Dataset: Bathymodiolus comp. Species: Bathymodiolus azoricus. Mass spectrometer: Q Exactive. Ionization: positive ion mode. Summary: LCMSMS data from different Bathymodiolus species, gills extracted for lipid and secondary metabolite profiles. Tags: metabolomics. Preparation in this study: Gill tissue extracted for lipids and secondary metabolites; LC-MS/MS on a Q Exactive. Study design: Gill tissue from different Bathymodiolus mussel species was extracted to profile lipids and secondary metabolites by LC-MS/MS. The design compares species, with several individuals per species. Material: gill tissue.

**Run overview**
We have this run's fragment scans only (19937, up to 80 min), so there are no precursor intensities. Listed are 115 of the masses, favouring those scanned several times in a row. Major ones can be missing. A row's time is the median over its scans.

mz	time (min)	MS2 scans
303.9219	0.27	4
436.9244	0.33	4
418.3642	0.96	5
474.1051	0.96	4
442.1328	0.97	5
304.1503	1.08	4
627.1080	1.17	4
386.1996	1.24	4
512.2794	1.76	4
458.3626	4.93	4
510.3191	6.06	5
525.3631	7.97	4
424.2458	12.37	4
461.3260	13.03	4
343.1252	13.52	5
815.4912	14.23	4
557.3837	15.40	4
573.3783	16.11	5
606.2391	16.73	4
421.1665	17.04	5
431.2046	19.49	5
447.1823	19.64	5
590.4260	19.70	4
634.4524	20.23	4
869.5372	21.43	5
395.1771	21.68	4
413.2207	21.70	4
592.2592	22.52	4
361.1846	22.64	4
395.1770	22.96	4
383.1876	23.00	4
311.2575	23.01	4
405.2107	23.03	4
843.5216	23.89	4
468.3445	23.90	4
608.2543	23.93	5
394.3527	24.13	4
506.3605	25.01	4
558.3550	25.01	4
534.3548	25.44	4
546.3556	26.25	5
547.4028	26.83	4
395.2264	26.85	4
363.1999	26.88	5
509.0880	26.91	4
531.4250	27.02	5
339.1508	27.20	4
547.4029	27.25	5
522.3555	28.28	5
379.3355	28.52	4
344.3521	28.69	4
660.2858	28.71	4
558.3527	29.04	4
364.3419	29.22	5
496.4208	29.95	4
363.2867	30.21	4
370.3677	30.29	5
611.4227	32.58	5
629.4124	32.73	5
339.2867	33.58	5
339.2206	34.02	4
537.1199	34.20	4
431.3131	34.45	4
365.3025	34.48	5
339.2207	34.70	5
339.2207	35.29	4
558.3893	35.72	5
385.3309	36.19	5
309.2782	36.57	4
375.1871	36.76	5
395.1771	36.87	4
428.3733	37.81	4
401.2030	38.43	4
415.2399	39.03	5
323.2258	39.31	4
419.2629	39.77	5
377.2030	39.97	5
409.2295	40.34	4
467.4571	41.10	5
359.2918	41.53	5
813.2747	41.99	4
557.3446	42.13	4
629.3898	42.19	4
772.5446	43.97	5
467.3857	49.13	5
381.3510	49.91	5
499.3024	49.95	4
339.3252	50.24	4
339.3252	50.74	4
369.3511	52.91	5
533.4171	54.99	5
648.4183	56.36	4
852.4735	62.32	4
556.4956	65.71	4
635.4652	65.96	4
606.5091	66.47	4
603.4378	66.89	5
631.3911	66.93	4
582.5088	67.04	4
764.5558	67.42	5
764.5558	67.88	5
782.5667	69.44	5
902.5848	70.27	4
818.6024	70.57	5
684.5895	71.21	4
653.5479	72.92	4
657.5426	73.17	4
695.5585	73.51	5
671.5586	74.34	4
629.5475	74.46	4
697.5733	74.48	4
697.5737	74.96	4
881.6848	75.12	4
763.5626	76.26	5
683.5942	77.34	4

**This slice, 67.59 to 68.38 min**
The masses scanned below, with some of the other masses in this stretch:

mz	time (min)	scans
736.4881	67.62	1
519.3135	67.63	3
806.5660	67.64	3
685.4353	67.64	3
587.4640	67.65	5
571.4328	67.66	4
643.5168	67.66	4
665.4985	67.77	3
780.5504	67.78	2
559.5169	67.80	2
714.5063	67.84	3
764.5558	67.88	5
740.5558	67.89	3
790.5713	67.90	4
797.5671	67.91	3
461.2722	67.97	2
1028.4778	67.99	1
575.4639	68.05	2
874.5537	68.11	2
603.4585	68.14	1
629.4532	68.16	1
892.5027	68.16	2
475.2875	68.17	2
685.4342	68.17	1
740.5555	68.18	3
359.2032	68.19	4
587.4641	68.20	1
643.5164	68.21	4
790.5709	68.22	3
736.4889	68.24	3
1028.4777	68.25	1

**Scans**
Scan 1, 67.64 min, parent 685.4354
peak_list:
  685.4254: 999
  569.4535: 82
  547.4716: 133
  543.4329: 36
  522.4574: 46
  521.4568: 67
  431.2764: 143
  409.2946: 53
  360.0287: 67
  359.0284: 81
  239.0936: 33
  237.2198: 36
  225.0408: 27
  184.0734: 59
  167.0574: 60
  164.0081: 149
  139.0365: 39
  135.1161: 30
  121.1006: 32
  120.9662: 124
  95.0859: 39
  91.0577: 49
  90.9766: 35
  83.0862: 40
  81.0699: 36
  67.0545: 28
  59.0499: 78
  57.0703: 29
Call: Low-mass fragments fit 95.0859 C7H11+, 83.0862 C6H11+, 81.0699 C6H9+, 67.0545 C5H7+, 59.0499 C3H7O+, 57.0703 C4H9+. No formula scored well. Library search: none.

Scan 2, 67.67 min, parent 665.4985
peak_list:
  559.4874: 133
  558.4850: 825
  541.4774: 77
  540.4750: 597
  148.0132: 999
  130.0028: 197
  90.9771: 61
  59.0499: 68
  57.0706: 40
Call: C36H71N2NaO5P+; most likely C36H71N2O5P as [M+Na]+. No structure assigned. This ion alone may not settle the call. Estimated probability 0.82.
Fragment ions:
- 57.0706: C4H9+
- 59.0499: C3H7O+
- 148.0132: C2H8NNaO3P+
- 540.4750: C34H63NNaO2+

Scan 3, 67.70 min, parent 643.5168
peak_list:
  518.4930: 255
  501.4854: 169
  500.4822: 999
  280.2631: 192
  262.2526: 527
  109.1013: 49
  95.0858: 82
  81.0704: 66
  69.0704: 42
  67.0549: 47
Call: Tentatively CCCCCCCCCC=CCCC=CC(O)C(COP(=O)(O)CCN)NC(=O)CCCCCCCCCCCCCCC or a related isomer (C36H71N2O5P, [M+H]+). Estimated probability 0.52. Class: Sphingolipids.
Fragment ions:
- 67.0549: C5H7+
- 69.0704: C5H9+
- 81.0704: C6H9+
- 95.0858: C7H11+
- 109.1013: C8H13+
- 500.4822: C34H62NO+
- 518.4930: C34H64NO2+
Chance of each structure for C36H71N2O5P [M+H]+:
- CCCCCCCCCC=CCCC=CC(O)C(COP(=O)(O)CCN)NC(=O)CCCCCCCCCCCCCCC: 0.28
- other: 0.72

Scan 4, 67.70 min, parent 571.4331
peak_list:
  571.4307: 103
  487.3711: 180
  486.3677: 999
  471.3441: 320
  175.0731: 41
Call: Candidate ion formulas, none certain: C34H60NaO5+, score 0.09. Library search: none.

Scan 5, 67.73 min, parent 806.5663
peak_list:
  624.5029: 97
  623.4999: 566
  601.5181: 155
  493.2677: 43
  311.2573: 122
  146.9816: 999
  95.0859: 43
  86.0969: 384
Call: C44H82NNaO8P+; most likely C44H82NO8P as [M+Na]+. No structure assigned. Estimated probability 0.82. Class: Glycerophospholipids.
Fragment ions:
- 86.0969: C5H12N+
- 95.0859: C7H11+
- 146.9816: C2H5NaO4P+
- 311.2573: C17H36NaO3+
- 601.5181: C37H70NaO4+

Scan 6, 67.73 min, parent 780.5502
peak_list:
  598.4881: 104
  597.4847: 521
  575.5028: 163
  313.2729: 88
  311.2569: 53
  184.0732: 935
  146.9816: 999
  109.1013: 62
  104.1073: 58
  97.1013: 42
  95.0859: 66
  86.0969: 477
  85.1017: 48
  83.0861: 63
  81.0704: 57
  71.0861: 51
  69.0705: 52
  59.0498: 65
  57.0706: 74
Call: Tentative composition C44H79NO8P+. Estimated probability 0.69. Class: Glycerophospholipids.
Fragment ions:
- 57.0706: C4H9+
- 59.0498: C3H7O+
- 69.0705: C5H9+
- 71.0861: C5H11+
- 81.0704: C6H9+
- 83.0861: C6H11+
- 85.1017: C6H13+
- 86.0969: C5H12N+
- 95.0859: C7H11+
- 97.1013: C7H13+
- 104.1073: C5H14NO+
- 109.1013: C8H13+
- 184.0732: C5H15NO4P+
- 575.5028: C37H67O4+
- 597.4847: C32H70O7P+

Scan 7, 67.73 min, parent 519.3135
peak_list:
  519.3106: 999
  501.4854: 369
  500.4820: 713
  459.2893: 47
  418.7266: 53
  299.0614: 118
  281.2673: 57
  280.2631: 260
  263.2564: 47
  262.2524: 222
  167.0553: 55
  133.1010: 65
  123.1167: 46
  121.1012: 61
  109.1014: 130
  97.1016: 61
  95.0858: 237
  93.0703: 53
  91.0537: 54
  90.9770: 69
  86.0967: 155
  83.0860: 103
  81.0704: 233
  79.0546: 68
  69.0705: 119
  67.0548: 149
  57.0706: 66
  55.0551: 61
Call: Low-mass fragments fit 133.1010 C10H13+, 123.1167 C9H15+, 121.1012 C9H13+, 109.1014 C8H13+, 97.1016 C7H13+, 95.0858 C7H11+, 93.0703 C7H9+, 86.0967 C5H12N+, 83.0860 C6H11+, 81.0704 C6H9+, 79.0546 C6H7+, 69.0705 C5H9+, 67.0548 C5H7+, 57.0706 C4H9+. No formula scored well. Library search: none.

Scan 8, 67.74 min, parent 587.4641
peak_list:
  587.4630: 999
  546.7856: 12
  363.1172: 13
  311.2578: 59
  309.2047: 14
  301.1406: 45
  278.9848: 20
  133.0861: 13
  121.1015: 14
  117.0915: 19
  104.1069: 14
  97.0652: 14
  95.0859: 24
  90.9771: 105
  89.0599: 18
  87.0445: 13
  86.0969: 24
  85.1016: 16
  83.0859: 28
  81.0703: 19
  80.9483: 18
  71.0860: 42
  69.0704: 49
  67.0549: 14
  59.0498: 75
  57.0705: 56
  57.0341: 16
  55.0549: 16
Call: Low-mass fragments fit 133.0861 C6H13O3+, 121.1015 C9H13+, 117.0915 C6H13O2+, 104.1069 C5H14NO+, 97.0652 C6H9O+, 95.0859 C7H11+, 89.0599 C4H9O2+, 87.0445 C4H7O2+, 86.0969 C5H12N+, 85.1016 C6H13+, 83.0859 C6H11+, 81.0703 C6H9+, 71.0860 C5H11+, 69.0704 C5H9+, 67.0549 C5H7+, 59.0498 C3H7O+, 57.0705 C4H9+, 57.0341 C3H5O+, 55.0549 C4H7+. No formula scored well. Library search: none.

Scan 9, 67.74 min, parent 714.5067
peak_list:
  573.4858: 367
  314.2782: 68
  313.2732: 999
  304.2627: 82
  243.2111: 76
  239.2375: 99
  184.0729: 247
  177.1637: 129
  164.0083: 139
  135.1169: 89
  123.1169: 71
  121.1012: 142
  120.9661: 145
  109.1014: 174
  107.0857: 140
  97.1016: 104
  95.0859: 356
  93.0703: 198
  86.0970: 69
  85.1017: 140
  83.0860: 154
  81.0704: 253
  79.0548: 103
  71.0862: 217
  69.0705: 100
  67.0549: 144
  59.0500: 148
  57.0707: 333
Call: Composition C39H73NO8P+; not identified further. Estimated probability 0.99. Class: Glycerophospholipids.
Fragment ions:
- 57.0707: C4H9+
- 59.0500: C3H7O+
- 67.0549: C5H7+
- 69.0705: C5H9+
- 71.0862: C5H11+
- 79.0548: C6H7+
- 81.0704: C6H9+
- 83.0860: C6H11+
- 85.1017: C6H13+
- 86.0970: C5H12N+
- 93.0703: C7H9+
- 95.0859: C7H11+
- 97.1016: C7H13+
- 107.0857: C8H11+
- 109.1014: C8H13+
- 121.1012: C9H13+
- 123.1169: C9H15+
- 135.1169: C10H15+
- 177.1637: C13H21+
- 184.0729: C5H15NO4P+
- 239.2375: C16H31O+
- 243.2111: C18H27+

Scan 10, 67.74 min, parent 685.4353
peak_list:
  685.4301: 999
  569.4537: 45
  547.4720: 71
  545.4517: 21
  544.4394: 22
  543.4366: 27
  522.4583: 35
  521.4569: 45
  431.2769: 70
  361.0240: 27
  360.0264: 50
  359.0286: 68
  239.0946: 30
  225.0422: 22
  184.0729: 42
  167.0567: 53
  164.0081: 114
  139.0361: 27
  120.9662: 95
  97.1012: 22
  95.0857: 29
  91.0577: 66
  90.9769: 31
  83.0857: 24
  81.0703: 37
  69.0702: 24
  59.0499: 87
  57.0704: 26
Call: Low-mass fragments fit 167.0567 C6H7N4O2+, 97.1012 C7H13+, 95.0857 C7H11+, 83.0857 C6H11+, 81.0703 C6H9+, 69.0702 C5H9+, 59.0499 C3H7O+, 57.0704 C4H9+. No formula scored well. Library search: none.

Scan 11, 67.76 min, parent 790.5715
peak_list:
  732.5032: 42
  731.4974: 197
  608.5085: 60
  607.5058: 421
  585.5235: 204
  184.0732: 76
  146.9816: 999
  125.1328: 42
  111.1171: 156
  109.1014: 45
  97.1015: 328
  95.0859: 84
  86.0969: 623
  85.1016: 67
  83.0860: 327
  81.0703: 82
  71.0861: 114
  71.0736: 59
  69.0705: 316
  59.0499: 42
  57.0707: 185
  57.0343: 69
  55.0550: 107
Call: Tentative composition C44H82NNaO7P+. Estimated probability 0.64. Class: Glycerophospholipids.
Fragment ions:
- 55.0550: C4H7+
- 57.0343: C3H5O+
- 57.0707: C4H9+
- 59.0499: C3H7O+
- 69.0705: C5H9+
- 71.0861: C5H11+
- 81.0703: C6H9+
- 83.0860: C6H11+
- 85.1016: C6H13+
- 86.0969: C5H12N+
- 95.0859: C7H11+
- 97.1015: C7H13+
- 109.1014: C8H13+
- 111.1171: C8H15+
- 125.1328: C9H17+
- 146.9816: C2H5NaO4P+

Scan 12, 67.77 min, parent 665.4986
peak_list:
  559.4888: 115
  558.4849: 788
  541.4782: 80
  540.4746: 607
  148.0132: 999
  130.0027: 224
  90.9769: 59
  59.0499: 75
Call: C36H71N2NaO5P+; most likely C36H71N2O5P as [M+Na]+. No structure assigned. This ion alone may not settle the call. Estimated probability 0.82.
Fragment ions:
- 59.0499: C3H7O+
- 148.0132: C2H8NNaO3P+
- 540.4746: C34H63NNaO2+

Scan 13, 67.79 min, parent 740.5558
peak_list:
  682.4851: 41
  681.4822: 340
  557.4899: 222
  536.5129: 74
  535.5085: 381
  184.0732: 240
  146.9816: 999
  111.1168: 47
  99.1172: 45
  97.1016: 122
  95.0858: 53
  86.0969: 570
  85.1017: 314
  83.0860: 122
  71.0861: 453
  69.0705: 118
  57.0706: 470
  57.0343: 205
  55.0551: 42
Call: Likely the lipid PC O-32:1 (C40H80NO7P, [M+Na]+). Estimated probability 0.89.
Fragment ions:
- 55.0551: C4H7+
- 57.0343: C3H5O+
- 57.0706: C4H9+
- 69.0705: C5H9+
- 71.0861: C5H11+
- 83.0860: C6H11+
- 85.1017: C6H13+
- 86.0969: C5H12N+
- 95.0858: C7H11+
- 97.1016: C7H13+
- 99.1172: C7H15+
- 111.1168: C8H15+
- 146.9816: C2H5NaO4P+
- 557.4899: C35H66NaO3+
- 681.4822: C37H71NaO7P+ loss of C3H9N

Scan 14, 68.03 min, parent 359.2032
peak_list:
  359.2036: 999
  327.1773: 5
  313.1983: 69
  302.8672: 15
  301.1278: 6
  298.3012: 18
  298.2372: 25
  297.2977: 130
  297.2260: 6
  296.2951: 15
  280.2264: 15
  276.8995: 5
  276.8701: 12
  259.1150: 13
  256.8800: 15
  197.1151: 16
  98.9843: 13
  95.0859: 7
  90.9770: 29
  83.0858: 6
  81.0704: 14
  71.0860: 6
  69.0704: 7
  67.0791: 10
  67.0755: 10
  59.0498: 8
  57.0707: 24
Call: Mass differences fit CH2O2 to 313.1983. Low-mass fragments fit 95.0859 C7H11+, 81.0704 C6H9+, 69.0704 C5H9+, 59.0498 C3H7O+, 57.0707 C4H9+. No formula scored well. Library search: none.

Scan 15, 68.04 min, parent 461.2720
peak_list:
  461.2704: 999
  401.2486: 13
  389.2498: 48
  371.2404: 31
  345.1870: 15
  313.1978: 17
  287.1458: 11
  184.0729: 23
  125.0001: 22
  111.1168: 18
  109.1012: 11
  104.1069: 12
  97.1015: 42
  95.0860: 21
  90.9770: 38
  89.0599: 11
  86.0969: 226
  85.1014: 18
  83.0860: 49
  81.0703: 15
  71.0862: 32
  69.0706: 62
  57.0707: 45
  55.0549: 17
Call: Low-mass fragments fit 111.1168 C8H15+, 104.1069 C5H14NO+, 97.1015 C7H13+, 95.0860 C7H11+, 86.0969 C5H12N+, 85.1014 C6H13+, 83.0860 C6H11+, 81.0703 C6H9+, 71.0862 C5H11+, 69.0706 C5H9+, 55.0549 C4H7+. No formula scored well. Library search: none.

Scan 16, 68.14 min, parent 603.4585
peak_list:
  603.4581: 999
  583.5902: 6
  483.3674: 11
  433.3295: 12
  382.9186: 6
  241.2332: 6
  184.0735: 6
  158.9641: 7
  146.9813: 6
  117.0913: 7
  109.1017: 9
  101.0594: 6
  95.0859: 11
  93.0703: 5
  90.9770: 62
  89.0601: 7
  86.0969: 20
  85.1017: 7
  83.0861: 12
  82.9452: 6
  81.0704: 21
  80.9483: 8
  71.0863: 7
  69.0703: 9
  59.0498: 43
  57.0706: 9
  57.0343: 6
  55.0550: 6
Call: Low-mass fragments fit 117.0913 C6H13O2+, 109.1017 C8H13+, 95.0859 C7H11+, 93.0703 C7H9+, 89.0601 C4H9O2+, 86.0969 C5H12N+, 85.1017 C6H13+, 83.0861 C6H11+, 81.0704 C6H9+, 71.0863 C5H11+, 69.0703 C5H9+, 59.0498 C3H7O+, 57.0706 C4H9+, 57.0343 C3H5O+, 55.0550 C4H7+. No formula scored well. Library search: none.

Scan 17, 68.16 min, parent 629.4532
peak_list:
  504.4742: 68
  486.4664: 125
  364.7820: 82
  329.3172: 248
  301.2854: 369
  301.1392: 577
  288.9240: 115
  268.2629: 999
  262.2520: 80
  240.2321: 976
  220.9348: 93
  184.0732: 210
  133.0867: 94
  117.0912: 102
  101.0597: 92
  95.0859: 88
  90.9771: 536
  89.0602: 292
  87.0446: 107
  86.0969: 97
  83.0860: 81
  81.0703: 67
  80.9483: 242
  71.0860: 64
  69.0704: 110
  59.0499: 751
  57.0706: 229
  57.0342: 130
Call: Tentative composition C35H66O7P+. This ion alone may not settle the call.

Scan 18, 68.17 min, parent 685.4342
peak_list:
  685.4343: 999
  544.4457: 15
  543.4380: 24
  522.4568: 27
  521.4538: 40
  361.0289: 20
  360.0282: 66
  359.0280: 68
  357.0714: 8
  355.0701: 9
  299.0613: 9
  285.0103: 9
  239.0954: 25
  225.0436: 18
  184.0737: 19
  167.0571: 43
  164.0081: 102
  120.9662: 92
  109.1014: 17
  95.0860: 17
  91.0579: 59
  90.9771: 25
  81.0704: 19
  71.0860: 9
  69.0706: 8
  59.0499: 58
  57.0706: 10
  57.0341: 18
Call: Low-mass fragments fit 167.0571 C6H7N4O2+, 109.1014 C8H13+, 95.0860 C7H11+, 81.0704 C6H9+, 71.0860 C5H11+, 69.0706 C5H9+, 59.0499 C3H7O+, 57.0706 C4H9+, 57.0341 C3H5O+. No formula scored well. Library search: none.

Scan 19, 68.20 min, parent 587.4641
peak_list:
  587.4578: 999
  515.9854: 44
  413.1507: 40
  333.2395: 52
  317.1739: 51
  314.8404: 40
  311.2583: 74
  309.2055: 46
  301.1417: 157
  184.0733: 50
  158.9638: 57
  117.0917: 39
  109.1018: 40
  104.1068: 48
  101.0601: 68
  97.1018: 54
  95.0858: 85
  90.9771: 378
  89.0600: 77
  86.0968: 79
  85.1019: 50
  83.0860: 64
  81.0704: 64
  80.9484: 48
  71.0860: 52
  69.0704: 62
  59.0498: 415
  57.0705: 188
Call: Low-mass fragments fit 117.0917 C6H13O2+, 109.1018 C8H13+, 104.1068 C5H14NO+, 101.0601 C5H9O2+, 97.1018 C7H13+, 95.0858 C7H11+, 89.0600 C4H9O2+, 86.0968 C5H12N+, 85.1019 C6H13+, 83.0860 C6H11+, 81.0704 C6H9+, 71.0860 C5H11+, 69.0704 C5H9+, 59.0498 C3H7O+, 57.0705 C4H9+. No formula scored well. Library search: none.

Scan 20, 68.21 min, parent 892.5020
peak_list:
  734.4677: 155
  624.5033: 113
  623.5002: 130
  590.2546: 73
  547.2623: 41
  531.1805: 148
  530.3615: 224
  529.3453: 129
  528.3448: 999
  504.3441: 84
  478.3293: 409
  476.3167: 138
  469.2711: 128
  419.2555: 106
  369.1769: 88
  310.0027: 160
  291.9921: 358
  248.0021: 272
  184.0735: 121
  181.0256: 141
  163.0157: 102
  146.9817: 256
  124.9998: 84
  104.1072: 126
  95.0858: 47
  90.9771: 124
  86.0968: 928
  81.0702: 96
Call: Low-mass fragments fit 104.1072 C5H14NO+, 86.0968 C5H12N+, 81.0702 C6H9+. No formula scored well. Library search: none.

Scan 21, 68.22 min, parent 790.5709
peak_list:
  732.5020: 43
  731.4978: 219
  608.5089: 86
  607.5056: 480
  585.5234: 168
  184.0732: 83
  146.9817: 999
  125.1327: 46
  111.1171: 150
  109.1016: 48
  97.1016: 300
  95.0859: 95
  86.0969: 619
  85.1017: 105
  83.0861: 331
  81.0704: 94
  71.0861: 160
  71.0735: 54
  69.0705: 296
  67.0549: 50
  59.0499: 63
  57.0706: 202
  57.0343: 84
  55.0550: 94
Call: Tentative composition C44H82NNaO7P+. Estimated probability 0.64. Class: Glycerophospholipids.
Fragment ions:
- 55.0550: C4H7+
- 57.0343: C3H5O+
- 57.0706: C4H9+
- 59.0499: C3H7O+
- 67.0549: C5H7+
- 69.0705: C5H9+
- 71.0861: C5H11+
- 81.0704: C6H9+
- 83.0861: C6H11+
- 85.1017: C6H13+
- 86.0969: C5H12N+
- 95.0859: C7H11+
- 97.1016: C7H13+
- 109.1016: C8H13+
- 111.1171: C8H15+
- 125.1327: C9H17+
- 146.9817: C2H5NaO4P+
- 585.5234: C37H70NaO3+

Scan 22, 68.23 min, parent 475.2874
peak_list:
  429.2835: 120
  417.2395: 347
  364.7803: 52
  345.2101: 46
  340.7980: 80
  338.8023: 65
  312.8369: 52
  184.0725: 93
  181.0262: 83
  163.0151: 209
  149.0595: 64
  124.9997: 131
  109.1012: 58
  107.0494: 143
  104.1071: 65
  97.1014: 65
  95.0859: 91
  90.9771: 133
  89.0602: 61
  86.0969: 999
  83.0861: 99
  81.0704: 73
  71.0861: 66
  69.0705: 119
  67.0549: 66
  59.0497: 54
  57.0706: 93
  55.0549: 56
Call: Mass differences fit CH2O2 to 429.2835. Low-mass fragments fit 109.1012 C8H13+, 107.0494 C7H7O+, 104.1071 C5H14NO+, 97.1014 C7H13+, 95.0859 C7H11+, 89.0602 C4H9O2+, 86.0969 C5H12N+, 83.0861 C6H11+, 81.0704 C6H9+, 71.0861 C5H11+, 69.0705 C5H9+, 67.0549 C5H7+, 59.0497 C3H7O+, 57.0706 C4H9+, 55.0549 C4H7+. No formula scored well. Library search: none.

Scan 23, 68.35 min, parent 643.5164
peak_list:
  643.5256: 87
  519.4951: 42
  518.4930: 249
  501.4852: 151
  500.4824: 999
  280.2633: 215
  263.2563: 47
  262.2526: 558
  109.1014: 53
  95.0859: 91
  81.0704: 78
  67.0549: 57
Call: Tentatively CCCCCCCCCC=CCCC=CC(O)C(COP(=O)(O)CCN)NC(=O)CCCCCCCCCCCCCCC or a related isomer (C36H71N2O5P, [M+H]+). Estimated probability 0.52. Class: Sphingolipids.
Fragment ions:
- 67.0549: C5H7+
- 81.0704: C6H9+
- 95.0859: C7H11+
- 109.1014: C8H13+
- 280.2633: C18H34NO+
- 500.4824: C34H62NO+
- 518.4930: C34H64NO2+
- 643.5256: C36H72N2O5P+ precursor
Chance of each structure for C36H71N2O5P [M+H]+:
- CCCCCCCCCC=CCCC=CC(O)C(COP(=O)(O)CCN)NC(=O)CCCCCCCCCCCCCCC: 0.28
- other: 0.72

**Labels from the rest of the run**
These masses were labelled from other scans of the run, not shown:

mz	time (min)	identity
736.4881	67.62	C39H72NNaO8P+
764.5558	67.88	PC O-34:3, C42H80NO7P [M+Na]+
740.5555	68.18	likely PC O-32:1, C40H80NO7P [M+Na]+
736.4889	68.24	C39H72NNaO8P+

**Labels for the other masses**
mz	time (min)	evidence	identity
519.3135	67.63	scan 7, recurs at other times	unknown (perhaps background, or a peak's tail)
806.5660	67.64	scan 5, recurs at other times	probably C44H82NO8P [M+Na]+ (perhaps background, or a peak's tail)
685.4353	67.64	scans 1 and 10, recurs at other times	unknown (perhaps background, or a peak's tail)
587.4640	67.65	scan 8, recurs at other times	unknown (perhaps background, or a peak's tail)
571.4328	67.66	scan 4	unknown
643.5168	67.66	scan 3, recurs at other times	tentatively CCCCCCCCCC=CCCC=CC(O)C(COP(=O)(O)CCN)NC(=O)CCCCCCCCCCCCCCC or an isomer, C36H71N2O5P [M+H]+ (perhaps background, or a peak's tail)
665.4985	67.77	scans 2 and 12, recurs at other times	probably C36H71N2O5P [M+Na]+ (perhaps background, or a peak's tail)
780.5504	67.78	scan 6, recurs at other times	tentatively C44H79NO8P+ (perhaps background, or a peak's tail)
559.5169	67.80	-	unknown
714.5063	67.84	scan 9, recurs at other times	C39H73NO8P+ (perhaps background, or a peak's tail)
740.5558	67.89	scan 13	likely PC O-32:1, C40H80NO7P [M+Na]+
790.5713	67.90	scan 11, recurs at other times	tentatively C44H82NNaO7P+ (perhaps background, or a peak's tail)
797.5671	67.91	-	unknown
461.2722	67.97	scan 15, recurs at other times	unknown (perhaps background, or a peak's tail)
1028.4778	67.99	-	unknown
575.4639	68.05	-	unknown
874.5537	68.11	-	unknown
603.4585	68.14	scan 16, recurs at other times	unknown (perhaps background, or a peak's tail)
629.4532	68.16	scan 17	tentatively C35H66O7P+
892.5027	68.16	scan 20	unknown
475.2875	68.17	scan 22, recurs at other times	unknown (perhaps background, or a peak's tail)
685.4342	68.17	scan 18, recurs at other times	unknown (perhaps background, or a peak's tail)
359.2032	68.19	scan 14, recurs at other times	unknown (perhaps background, or a peak's tail)
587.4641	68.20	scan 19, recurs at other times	unknown (perhaps background, or a peak's tail)
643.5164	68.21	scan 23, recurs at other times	tentatively CCCCCCCCCC=CCCC=CC(O)C(COP(=O)(O)CCN)NC(=O)CCCCCCCCCCCCCCC or an isomer, C36H71N2O5P [M+H]+ (perhaps background, or a peak's tail)
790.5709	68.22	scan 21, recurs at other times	tentatively C44H82NNaO7P+ (perhaps background, or a peak's tail)
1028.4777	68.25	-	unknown